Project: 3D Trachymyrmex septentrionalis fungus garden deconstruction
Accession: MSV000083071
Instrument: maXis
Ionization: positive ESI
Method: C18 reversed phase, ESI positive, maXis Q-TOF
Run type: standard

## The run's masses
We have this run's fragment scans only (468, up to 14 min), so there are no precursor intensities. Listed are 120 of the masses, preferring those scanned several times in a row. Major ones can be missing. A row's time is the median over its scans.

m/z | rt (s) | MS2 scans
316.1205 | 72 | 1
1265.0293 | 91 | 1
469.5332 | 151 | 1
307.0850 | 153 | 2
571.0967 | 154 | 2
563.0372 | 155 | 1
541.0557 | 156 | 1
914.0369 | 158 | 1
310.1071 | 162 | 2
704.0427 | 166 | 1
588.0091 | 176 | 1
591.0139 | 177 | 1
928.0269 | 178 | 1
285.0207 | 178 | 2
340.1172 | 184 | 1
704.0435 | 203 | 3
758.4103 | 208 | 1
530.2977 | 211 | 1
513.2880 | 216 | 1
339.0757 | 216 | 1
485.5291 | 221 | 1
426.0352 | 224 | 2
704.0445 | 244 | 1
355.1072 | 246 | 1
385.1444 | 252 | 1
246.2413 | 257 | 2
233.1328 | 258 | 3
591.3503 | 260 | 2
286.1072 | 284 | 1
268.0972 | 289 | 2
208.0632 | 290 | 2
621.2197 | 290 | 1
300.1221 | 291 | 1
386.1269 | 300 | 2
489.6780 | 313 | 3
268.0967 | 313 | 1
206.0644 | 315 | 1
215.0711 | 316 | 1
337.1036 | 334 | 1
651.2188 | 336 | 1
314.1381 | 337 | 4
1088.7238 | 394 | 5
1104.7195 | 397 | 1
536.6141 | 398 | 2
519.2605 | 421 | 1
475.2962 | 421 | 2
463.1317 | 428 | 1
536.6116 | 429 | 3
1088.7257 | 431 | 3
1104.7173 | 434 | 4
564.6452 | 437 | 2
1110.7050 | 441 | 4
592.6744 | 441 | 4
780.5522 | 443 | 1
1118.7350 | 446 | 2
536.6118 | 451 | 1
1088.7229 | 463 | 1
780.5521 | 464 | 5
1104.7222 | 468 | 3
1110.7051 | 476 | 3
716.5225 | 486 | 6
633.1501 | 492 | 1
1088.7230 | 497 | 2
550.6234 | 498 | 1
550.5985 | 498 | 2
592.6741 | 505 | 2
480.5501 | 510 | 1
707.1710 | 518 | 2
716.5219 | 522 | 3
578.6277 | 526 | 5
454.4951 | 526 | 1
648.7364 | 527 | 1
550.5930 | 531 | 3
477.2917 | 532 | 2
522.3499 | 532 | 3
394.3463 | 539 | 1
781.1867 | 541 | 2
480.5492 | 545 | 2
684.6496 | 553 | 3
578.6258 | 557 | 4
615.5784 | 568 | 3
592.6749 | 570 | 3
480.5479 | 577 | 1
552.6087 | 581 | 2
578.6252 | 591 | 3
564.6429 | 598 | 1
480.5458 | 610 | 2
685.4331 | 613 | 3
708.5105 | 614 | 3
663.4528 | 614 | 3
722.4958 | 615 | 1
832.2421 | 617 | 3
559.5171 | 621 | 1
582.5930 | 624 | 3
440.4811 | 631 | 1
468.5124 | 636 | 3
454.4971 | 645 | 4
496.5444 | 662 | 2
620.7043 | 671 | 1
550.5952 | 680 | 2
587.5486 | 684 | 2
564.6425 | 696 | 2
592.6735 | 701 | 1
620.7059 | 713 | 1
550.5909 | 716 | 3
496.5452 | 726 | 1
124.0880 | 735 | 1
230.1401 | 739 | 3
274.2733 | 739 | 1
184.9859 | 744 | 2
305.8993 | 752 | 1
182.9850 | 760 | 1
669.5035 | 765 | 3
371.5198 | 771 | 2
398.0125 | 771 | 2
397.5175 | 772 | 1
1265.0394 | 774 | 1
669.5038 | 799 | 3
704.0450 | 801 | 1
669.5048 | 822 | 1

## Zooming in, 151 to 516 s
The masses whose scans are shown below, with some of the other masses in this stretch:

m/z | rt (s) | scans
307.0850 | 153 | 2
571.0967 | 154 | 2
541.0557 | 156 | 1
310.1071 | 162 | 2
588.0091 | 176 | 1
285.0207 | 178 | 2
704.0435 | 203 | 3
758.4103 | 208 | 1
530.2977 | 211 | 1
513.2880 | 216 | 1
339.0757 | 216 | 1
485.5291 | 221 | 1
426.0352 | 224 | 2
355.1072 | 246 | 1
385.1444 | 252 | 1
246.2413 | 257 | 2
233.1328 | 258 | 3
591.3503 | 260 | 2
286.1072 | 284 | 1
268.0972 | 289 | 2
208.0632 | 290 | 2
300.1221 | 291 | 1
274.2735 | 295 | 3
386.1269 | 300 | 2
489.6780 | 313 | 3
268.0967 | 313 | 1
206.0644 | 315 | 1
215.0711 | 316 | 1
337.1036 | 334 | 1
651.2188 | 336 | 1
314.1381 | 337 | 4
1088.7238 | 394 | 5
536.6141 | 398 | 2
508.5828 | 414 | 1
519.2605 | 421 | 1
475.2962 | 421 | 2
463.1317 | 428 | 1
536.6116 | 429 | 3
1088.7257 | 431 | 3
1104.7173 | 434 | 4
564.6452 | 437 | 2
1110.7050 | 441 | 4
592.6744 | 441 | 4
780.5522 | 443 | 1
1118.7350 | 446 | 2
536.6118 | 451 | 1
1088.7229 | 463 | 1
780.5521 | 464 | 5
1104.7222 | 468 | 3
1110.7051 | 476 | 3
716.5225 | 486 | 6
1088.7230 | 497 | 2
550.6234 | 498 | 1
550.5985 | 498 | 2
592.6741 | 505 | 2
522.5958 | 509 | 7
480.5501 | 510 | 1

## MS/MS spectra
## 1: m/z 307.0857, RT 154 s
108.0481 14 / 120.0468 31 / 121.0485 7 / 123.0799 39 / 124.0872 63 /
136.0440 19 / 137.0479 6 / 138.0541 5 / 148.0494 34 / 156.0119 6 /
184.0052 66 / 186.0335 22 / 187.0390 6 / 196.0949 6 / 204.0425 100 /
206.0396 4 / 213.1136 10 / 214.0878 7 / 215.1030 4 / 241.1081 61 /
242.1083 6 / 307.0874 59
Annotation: Likely Cc1cc(C)nc(NS(=O)(=O)c2ccc(NC=O)cc2)n1 (C13H14N4O3S, [M+H]+).
Ranked candidates for C13H14N4O3S [M+H]+:
- Cc1cc(C)nc(NS(=O)(=O)c2ccc(NC=O)cc2)n1 (0.71)
- not listed (0.29)
Peak formulas, by exact mass:
- m/z 307.0874 precursor
- m/z 241.1081 C13H13N4O+ (loss of H2O2S)
- m/z 213.1136 C12H13N4+ (loss of CH2O3S)
- m/z 206.0396 C9H8N3OS+
- m/z 204.0425 C9H6N3O3+
- m/z 186.0335 C6H8N3O2S+
- m/z 184.0052 C5H4N4O2S+•
- m/z 156.0119 C6H6NO2S+
- m/z 136.0440 C4H10NO2S+
- m/z 124.0872 C6H10N3+
- m/z 108.0481 C3H10NOS+

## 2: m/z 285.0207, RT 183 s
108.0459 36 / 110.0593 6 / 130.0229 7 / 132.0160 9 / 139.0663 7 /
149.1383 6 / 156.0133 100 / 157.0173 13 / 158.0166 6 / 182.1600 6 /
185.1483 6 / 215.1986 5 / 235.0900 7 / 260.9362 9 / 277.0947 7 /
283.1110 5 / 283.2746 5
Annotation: Ion formula C10H10ClN4O2S+; adduct and structure open.

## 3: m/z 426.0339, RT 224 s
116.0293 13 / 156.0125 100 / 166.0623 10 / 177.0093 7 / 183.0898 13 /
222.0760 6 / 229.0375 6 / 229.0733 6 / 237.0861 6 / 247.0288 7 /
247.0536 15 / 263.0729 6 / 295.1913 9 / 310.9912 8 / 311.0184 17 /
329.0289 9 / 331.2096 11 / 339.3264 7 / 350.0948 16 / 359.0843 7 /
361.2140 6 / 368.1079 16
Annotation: Ion C15H16N5O4S3+, likely [M+H]+ of C15H15N5O4S3; structure open. A better scan would help confirm this.
Ranked candidates for C15H15N5O4S3 [M+H]+:
- Cc1nnc(NS(=O)(=O)c2ccc(NS(=O)(=O)c3ccc(N)cc3)cc2)s1 (in silico) (0.20)
- not listed (0.80)
Peak formulas, by exact mass:
- m/z 350.0948 C14H16N5O4S+ (loss of CS2)
- m/z 310.9912 C10H7N4O4S2+
- m/z 247.0536 C12H11N2O2S+
- m/z 229.0733 C11H9N4O2+
- m/z 222.0760 C11H12NO4+
- m/z 183.0898 C9H13NO3+•
- m/z 166.0623 C7H8N3O2+
- m/z 156.0125 C6H6NO2S+

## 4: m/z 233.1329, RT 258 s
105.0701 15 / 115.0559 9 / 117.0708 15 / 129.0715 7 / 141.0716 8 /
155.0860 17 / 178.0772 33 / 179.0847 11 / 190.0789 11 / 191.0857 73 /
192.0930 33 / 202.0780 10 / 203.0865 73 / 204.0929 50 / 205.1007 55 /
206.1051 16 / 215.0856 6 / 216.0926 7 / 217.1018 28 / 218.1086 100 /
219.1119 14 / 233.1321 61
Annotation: Ion formula C18H17+; adduct and structure open. A better scan would help confirm this.
Peak formulas, by exact mass:
- m/z 233.1321 precursor
- m/z 218.1086 C17H14+•
- m/z 217.1018 C17H13+ (loss of CH4)
- m/z 205.1007 C16H13+ (loss of C2H4)
- m/z 204.0929 C16H12+•
- m/z 203.0865 C16H11+ (loss of C2H6)
- m/z 192.0930 C15H12+•
- m/z 191.0857 C15H11+ (loss of C3H6)
- m/z 190.0789 C15H10+•
- m/z 178.0772 C14H10+•
- m/z 155.0860 C12H11+ (loss of C6H6)
- m/z 117.0708 C9H9+
- m/z 105.0701 C8H9+

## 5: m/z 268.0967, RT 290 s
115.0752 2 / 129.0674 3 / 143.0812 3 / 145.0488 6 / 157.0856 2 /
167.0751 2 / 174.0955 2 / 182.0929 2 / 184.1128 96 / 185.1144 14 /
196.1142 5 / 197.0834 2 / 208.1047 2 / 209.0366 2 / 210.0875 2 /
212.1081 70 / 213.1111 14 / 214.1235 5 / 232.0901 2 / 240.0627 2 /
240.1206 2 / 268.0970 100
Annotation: Ion formula probably C16H14NO3+. This ion alone may not settle the call.
Peak formulas, by exact mass:
- m/z 268.0970 precursor
- m/z 212.1081 C14H14NO+ (loss of C2O2)
- m/z 184.1128 C13H14N+ (loss of C3O3)

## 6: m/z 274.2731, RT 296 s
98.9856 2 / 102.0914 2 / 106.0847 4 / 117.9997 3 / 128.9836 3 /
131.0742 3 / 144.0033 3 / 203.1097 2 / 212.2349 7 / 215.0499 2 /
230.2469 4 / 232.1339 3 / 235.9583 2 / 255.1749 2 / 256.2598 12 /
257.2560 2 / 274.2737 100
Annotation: Ion C16H36NO2+, likely [M+H]+ of C16H35NO2; structure open.

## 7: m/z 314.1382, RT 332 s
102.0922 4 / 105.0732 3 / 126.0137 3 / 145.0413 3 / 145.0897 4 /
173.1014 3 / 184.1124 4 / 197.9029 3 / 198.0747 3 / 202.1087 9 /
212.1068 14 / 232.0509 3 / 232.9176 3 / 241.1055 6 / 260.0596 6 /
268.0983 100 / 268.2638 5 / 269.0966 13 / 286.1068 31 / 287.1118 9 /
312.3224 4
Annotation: Likely Coumarin 314, CCOC(=O)c1cc2cc3c4c(c2oc1=O)CCCN4CCC3 (C18H19NO4, [M+H]+).
Ranked candidates for C18H19NO4 [M+H]+:
- Coumarin 314, CCOC(=O)c1cc2cc3c4c(c2oc1=O)CCCN4CCC3 (0.86)
- not listed (0.14)
Peak formulas, by exact mass:
- m/z 286.1068 C16H16NO4+ (loss of C2H4)
- m/z 268.0983 C16H14NO3+ (loss of C2H6O)
- m/z 212.1068 C14H14NO+

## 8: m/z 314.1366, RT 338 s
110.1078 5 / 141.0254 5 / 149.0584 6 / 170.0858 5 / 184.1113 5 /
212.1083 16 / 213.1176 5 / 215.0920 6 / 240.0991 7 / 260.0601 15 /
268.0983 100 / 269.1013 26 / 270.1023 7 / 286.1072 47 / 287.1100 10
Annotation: Ion C18H20NO4+, likely [M+H]+ of C18H19NO4; structure open. A better scan would help confirm this.
Ranked candidates for C18H19NO4 [M+H]+:
- Coumarin 314, CCOC(=O)c1cc2cc3c4c(c2oc1=O)CCCN4CCC3 (0.39)
- ethyl N-benzoyl-tyrosinate, CCOC(=O)C(Cc1ccc(O)cc1)NC(=O)c1ccccc1 (0.04)
- ethyl 2-benzamido-2-(2,6-dimethylpyran-4-ylidene)acetate, CCOC(=O)C(NC(=O)c1ccccc1)=C1C=C(C)OC(C)=C1 (0.03)
- not listed (0.54)
Peak formulas, by exact mass:
- m/z 286.1072 C16H16NO4+ (loss of C2H4)
- m/z 268.0983 C16H14NO3+ (loss of C2H6O)
- m/z 212.1083 C14H14NO+

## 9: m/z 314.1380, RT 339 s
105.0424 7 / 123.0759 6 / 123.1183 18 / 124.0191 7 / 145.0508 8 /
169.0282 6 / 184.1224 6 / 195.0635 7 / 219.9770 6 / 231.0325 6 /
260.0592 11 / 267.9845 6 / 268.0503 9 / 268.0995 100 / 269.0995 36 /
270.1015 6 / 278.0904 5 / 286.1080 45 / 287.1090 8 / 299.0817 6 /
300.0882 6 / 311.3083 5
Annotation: Ion C18H20NO4+, likely [M+H]+ of C18H19NO4; structure open. A better scan would help confirm this.
Ranked candidates for C18H19NO4 [M+H]+:
- Coumarin 314, CCOC(=O)c1cc2cc3c4c(c2oc1=O)CCCN4CCC3 (0.43)
- ethyl N-benzoyl-tyrosinate, CCOC(=O)C(Cc1ccc(O)cc1)NC(=O)c1ccccc1 (0.04)
- ethyl 2-benzamido-2-(2,6-dimethylpyran-4-ylidene)acetate, CCOC(=O)C(NC(=O)c1ccccc1)=C1C=C(C)OC(C)=C1 (0.03)
- not listed (0.50)
Peak formulas, by exact mass:
- m/z 286.1080 C16H16NO4+ (loss of C2H4)
- m/z 268.0995 C16H14NO3+ (loss of C2H6O)
- m/z 145.0508 C6H9O4+
- m/z 123.1183 C9H15+

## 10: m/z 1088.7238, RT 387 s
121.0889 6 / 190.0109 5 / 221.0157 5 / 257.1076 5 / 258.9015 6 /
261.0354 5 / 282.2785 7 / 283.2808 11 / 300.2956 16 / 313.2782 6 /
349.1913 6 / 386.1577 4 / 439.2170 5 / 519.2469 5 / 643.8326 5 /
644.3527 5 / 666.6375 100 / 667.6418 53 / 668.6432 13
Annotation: Ion formula probably C54H107NO18P+.
Ranked candidates for C54H106NO18P [M+H]+:
- MIPC t18:0/24:0, CCCCCCCCCCCCCCCCCCCCCCC(O)C(=O)NC(COP(=O)(O)OC1C(O)C(O)C(O)C(O)C1OC1OC(CO)C(O)C(O)C1O)C(O)C(O)CCCCCCCCCCCCCC (0.15)
- not listed (0.85)
Peak formulas, by exact mass:
- m/z 644.3527 C28H54NO15+
- m/z 439.2170 C19H35O11+
- m/z 282.2785 C18H36NO+
- m/z 190.0109 C2H9NO7P+

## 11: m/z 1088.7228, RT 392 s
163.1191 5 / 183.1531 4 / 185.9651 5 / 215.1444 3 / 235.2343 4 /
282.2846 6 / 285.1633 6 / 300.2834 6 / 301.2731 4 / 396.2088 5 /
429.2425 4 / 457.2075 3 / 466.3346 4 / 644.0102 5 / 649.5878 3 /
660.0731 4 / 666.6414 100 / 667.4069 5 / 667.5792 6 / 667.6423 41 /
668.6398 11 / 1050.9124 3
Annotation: Ion formula probably C54H107NO18P+.
Ranked candidates for C54H106NO18P [M+H]+:
- MIPC t18:0/24:0, CCCCCCCCCCCCCCCCCCCCCCC(O)C(=O)NC(COP(=O)(O)OC1C(O)C(O)C(O)C(O)C1OC1OC(CO)C(O)C(O)C1O)C(O)C(O)CCCCCCCCCCCCCC (0.15)
- not listed (0.85)
Peak formulas, by exact mass:
- m/z 667.5792 C41H80O4P+
- m/z 667.4069 C29H64O14P+
- m/z 666.6414 C42H84NO4+
- m/z 301.2731 C18H37O3+

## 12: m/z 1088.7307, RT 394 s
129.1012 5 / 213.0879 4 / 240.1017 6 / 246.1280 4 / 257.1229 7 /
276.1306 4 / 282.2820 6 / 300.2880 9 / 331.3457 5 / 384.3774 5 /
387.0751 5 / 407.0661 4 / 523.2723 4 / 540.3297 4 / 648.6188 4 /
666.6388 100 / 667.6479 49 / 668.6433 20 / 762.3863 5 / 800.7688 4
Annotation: Ion formula probably C54H107NO18P+.
Ranked candidates for C54H106NO18P [M+H]+:
- MIPC t18:0/24:0, CCCCCCCCCCCCCCCCCCCCCCC(O)C(=O)NC(COP(=O)(O)OC1C(O)C(O)C(O)C(O)C1OC1OC(CO)C(O)C(O)C1O)C(O)C(O)CCCCCCCCCCCCCC (0.15)
- not listed (0.85)
Peak formulas, by exact mass:
- m/z 666.6388 C42H84NO4+
- m/z 282.2820 C18H36NO+
- m/z 257.1229 C9H21O8+
- m/z 246.1280 C18H16N+

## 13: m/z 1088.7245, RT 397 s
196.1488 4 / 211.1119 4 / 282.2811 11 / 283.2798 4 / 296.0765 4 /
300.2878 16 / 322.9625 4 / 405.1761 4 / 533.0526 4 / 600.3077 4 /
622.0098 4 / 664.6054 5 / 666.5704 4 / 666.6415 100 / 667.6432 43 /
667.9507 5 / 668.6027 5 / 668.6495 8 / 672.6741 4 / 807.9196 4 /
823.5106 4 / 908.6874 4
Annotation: Ion formula probably C54H107NO18P+.
Ranked candidates for C54H106NO18P [M+H]+:
- MIPC t18:0/24:0, CCCCCCCCCCCCCCCCCCCCCCC(O)C(=O)NC(COP(=O)(O)OC1C(O)C(O)C(O)C(O)C1OC1OC(CO)C(O)C(O)C1O)C(O)C(O)CCCCCCCCCCCCCC (0.15)
- not listed (0.85)
Peak formulas, by exact mass:
- m/z 666.6415 C42H84NO4+
- m/z 664.6054 C38H83NO5P+
- m/z 282.2811 C18H36NO+

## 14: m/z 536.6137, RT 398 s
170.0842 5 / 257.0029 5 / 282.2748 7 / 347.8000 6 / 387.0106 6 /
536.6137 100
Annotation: Ion formula probably C37H78N+. A better scan would help confirm this.

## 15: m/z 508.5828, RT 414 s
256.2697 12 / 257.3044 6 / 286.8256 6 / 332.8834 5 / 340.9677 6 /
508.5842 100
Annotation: Ion formula probably C35H74N+. A better scan would help confirm this.

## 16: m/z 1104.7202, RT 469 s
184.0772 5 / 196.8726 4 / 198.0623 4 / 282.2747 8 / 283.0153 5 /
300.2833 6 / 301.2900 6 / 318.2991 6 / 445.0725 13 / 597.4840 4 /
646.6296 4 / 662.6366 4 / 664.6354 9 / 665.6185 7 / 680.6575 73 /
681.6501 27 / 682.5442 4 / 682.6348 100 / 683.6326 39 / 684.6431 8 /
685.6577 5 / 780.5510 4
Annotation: Tentatively MIPC-D (C24), CCCCCCCCCCCCCCCCCCCCCC(O)C(O)C(=O)NC(COP(=O)(O)OC1C(O)C(O)C(O)C(O)C1OC1OC(CO)C(O)C(O)C1O)C(O)C(O)CCCCCCCCCCCCCC or a related isomer (C54H106NO19P, [M+H]+). A better scan would help confirm this.
Ranked candidates for C54H106NO19P [M+H]+:
- MIPC-D (C24), CCCCCCCCCCCCCCCCCCCCCC(O)C(O)C(=O)NC(COP(=O)(O)OC1C(O)C(O)C(O)C(O)C1OC1OC(CO)C(O)C(O)C1O)C(O)C(O)CCCCCCCCCCCCCC (0.15)
- not listed (0.85)
Peak formulas, by exact mass:
- m/z 780.5510 C40H78NO13+
- m/z 684.6431 C42H87NO3P+
- m/z 682.6348 C42H84NO5+
- m/z 680.6575 C43H86NO4+
- m/z 646.6296 C39H85NO3P+
- m/z 301.2900 C22H37+
- m/z 184.0772 C12H10NO+

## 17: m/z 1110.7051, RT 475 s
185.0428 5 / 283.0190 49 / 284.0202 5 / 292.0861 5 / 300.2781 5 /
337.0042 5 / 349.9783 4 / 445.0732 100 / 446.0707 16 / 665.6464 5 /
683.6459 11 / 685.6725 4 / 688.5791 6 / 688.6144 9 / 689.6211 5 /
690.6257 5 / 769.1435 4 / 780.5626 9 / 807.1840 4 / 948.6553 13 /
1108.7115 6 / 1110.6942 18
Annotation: Ion formula probably C54H106NNaO18P+. Class: Sphingolipids. A better scan would help confirm this.
Peak formulas, by exact mass:
- m/z 948.6553 C48H96NNaO13P+
- m/z 780.5626 C42H79NNaO10+
- m/z 690.6257 C40H84NO7+
- m/z 689.6211 C41H86O5P+
- m/z 683.6459 C43H88O3P+
- m/z 665.6464 C43H85O4+
- m/z 283.0190 C6H13NaO9P+
- m/z 185.0428 C6H10NaO5+

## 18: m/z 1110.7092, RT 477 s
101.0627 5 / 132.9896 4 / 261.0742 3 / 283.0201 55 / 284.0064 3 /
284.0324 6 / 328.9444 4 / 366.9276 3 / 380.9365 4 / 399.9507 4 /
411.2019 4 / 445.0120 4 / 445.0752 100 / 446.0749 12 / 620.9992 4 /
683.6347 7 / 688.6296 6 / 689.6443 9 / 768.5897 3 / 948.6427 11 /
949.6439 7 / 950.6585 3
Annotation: Ion formula probably C54H106NNaO18P+. A better scan would help confirm this.
Peak formulas, by exact mass:
- m/z 688.6296 C44H82NO4+
- m/z 283.0201 C6H13NaO9P+

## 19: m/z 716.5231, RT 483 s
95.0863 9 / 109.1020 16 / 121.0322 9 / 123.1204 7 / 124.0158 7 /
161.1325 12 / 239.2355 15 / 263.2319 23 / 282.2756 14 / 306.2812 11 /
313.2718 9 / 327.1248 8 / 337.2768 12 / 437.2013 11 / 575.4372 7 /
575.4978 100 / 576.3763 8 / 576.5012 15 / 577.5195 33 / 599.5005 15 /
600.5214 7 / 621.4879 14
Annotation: Ion C39H75NO8P+, likely [M+H]+ of C39H74NO8P; structure open.
Peak formulas, by exact mass:
- m/z 621.4879 C34H70O7P+ (loss of C5H5NO)
- m/z 577.5195 C37H69O4+
- m/z 337.2768 C21H37O3+
- m/z 306.2812 C20H36NO+
- m/z 161.1325 C12H17+
- m/z 124.0158 C2H7NO3P+
- m/z 109.1020 C8H13+
- m/z 95.0863 C7H11+

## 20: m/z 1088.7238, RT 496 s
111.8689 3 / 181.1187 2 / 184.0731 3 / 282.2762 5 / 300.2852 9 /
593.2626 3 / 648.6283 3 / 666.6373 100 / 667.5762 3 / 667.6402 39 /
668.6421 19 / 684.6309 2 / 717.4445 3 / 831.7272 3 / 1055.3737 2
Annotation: Ion formula probably C54H107NO18P+.
Ranked candidates for C54H106NO18P [M+H]+:
- MIPC t18:0/24:0, CCCCCCCCCCCCCCCCCCCCCCC(O)C(=O)NC(COP(=O)(O)OC1C(O)C(O)C(O)C(O)C1OC1OC(CO)C(O)C(O)C1O)C(O)C(O)CCCCCCCCCCCCCC (0.16)
- not listed (0.84)

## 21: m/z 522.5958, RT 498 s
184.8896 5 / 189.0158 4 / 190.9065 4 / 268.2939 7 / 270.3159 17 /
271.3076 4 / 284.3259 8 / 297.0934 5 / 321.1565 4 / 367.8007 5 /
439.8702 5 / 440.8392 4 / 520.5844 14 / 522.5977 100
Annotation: Ion formula C36H76N+; adduct and structure open.

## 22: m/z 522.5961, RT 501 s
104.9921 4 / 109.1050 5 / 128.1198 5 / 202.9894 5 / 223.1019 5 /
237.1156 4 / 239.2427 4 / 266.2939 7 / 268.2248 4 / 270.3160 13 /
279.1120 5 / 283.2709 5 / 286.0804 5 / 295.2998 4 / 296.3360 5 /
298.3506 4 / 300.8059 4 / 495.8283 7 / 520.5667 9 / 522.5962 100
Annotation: Ion formula probably C36H76N+.

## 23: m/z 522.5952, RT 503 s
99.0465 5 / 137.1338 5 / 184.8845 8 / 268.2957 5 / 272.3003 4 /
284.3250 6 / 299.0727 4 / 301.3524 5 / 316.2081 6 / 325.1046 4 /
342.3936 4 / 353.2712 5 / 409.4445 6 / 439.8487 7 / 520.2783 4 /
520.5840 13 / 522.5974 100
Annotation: Ion formula probably C36H76N+. A better scan would help confirm this.

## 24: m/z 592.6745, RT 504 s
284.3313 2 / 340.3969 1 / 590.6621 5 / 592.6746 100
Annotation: Ion formula C41H86N+; adduct and structure open.

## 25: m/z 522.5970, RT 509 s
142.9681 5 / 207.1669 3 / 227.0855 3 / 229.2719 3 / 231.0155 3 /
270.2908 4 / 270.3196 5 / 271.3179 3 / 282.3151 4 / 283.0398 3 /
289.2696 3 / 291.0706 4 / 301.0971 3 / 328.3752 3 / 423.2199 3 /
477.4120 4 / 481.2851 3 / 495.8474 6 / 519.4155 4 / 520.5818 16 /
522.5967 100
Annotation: Ion formula probably C36H76N+.

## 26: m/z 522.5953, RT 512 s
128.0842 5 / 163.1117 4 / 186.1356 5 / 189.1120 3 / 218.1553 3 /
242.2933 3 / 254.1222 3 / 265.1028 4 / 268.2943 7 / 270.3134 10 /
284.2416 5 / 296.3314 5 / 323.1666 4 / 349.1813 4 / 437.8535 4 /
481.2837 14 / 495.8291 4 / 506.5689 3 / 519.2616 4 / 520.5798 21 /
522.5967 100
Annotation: Ion formula probably C36H76N+.

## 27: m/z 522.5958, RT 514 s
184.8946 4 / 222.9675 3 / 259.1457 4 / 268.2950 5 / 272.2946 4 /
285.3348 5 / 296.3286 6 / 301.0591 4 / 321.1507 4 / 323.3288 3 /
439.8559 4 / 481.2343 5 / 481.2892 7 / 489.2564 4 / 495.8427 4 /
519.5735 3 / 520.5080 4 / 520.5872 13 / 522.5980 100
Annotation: Ion formula probably C36H76N+.

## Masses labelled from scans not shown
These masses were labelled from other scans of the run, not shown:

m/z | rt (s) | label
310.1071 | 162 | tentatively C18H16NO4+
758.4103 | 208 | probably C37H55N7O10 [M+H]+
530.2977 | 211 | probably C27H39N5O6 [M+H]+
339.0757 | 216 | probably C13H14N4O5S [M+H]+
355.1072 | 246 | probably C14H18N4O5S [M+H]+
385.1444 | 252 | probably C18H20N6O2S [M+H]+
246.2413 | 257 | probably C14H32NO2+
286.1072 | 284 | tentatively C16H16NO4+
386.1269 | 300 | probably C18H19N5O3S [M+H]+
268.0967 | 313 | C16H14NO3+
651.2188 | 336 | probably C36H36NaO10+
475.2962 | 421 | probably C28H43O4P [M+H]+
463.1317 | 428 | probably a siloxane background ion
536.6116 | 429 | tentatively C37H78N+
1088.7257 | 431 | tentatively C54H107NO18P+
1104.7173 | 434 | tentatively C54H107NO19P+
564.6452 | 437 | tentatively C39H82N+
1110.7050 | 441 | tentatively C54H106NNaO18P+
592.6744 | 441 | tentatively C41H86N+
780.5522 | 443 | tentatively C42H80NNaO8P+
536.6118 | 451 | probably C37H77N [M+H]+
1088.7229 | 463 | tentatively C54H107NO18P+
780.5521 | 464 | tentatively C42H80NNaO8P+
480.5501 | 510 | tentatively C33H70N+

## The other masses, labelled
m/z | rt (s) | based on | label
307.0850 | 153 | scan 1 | likely Cc1cc(C)nc(NS(=O)(=O)c2ccc(NC=O)cc2)n1, C13H14N4O3S [M+H]+
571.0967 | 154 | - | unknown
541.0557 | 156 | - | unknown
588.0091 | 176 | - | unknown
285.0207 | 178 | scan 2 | probably C10H10ClN4O2S+
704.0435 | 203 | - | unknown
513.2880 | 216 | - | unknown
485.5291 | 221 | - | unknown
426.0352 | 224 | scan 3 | probably C15H15N5O4S3 [M+H]+
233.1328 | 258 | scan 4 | probably C18H17+
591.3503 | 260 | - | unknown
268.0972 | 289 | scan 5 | tentatively C16H14NO3+
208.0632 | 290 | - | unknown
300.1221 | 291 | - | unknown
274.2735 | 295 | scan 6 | probably C16H35NO2 [M+H]+
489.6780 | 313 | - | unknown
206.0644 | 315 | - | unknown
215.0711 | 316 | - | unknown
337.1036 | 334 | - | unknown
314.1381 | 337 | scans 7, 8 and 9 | likely Coumarin 314, C18H19NO4 [M+H]+, usually a lab contaminant
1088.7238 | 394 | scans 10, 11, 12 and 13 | tentatively C54H107NO18P+
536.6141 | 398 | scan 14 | tentatively C37H78N+
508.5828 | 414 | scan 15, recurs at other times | tentatively C35H74N+ (perhaps background, or a peak's tail)
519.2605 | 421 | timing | probably [M+2Na-H]+ of the molecule that gives 475.2962 (C28H43O4P)
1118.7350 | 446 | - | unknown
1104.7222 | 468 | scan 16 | tentatively MIPC-D (C24) or an isomer, C54H106NO19P [M+H]+
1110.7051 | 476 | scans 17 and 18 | tentatively C54H106NNaO18P+
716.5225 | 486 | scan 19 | probably C39H74NO8P [M+H]+
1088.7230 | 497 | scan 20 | tentatively C54H107NO18P+
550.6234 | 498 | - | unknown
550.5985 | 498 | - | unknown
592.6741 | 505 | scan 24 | probably C41H86N+
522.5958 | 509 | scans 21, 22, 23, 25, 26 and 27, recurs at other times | probably C36H76N+ (perhaps background, or a peak's tail)

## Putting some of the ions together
- At 421 s, 2 masses probably come from one molecule, C28H43O4P: 475.2962 [M+H]+ and 519.2605 [M+2Na-H]+.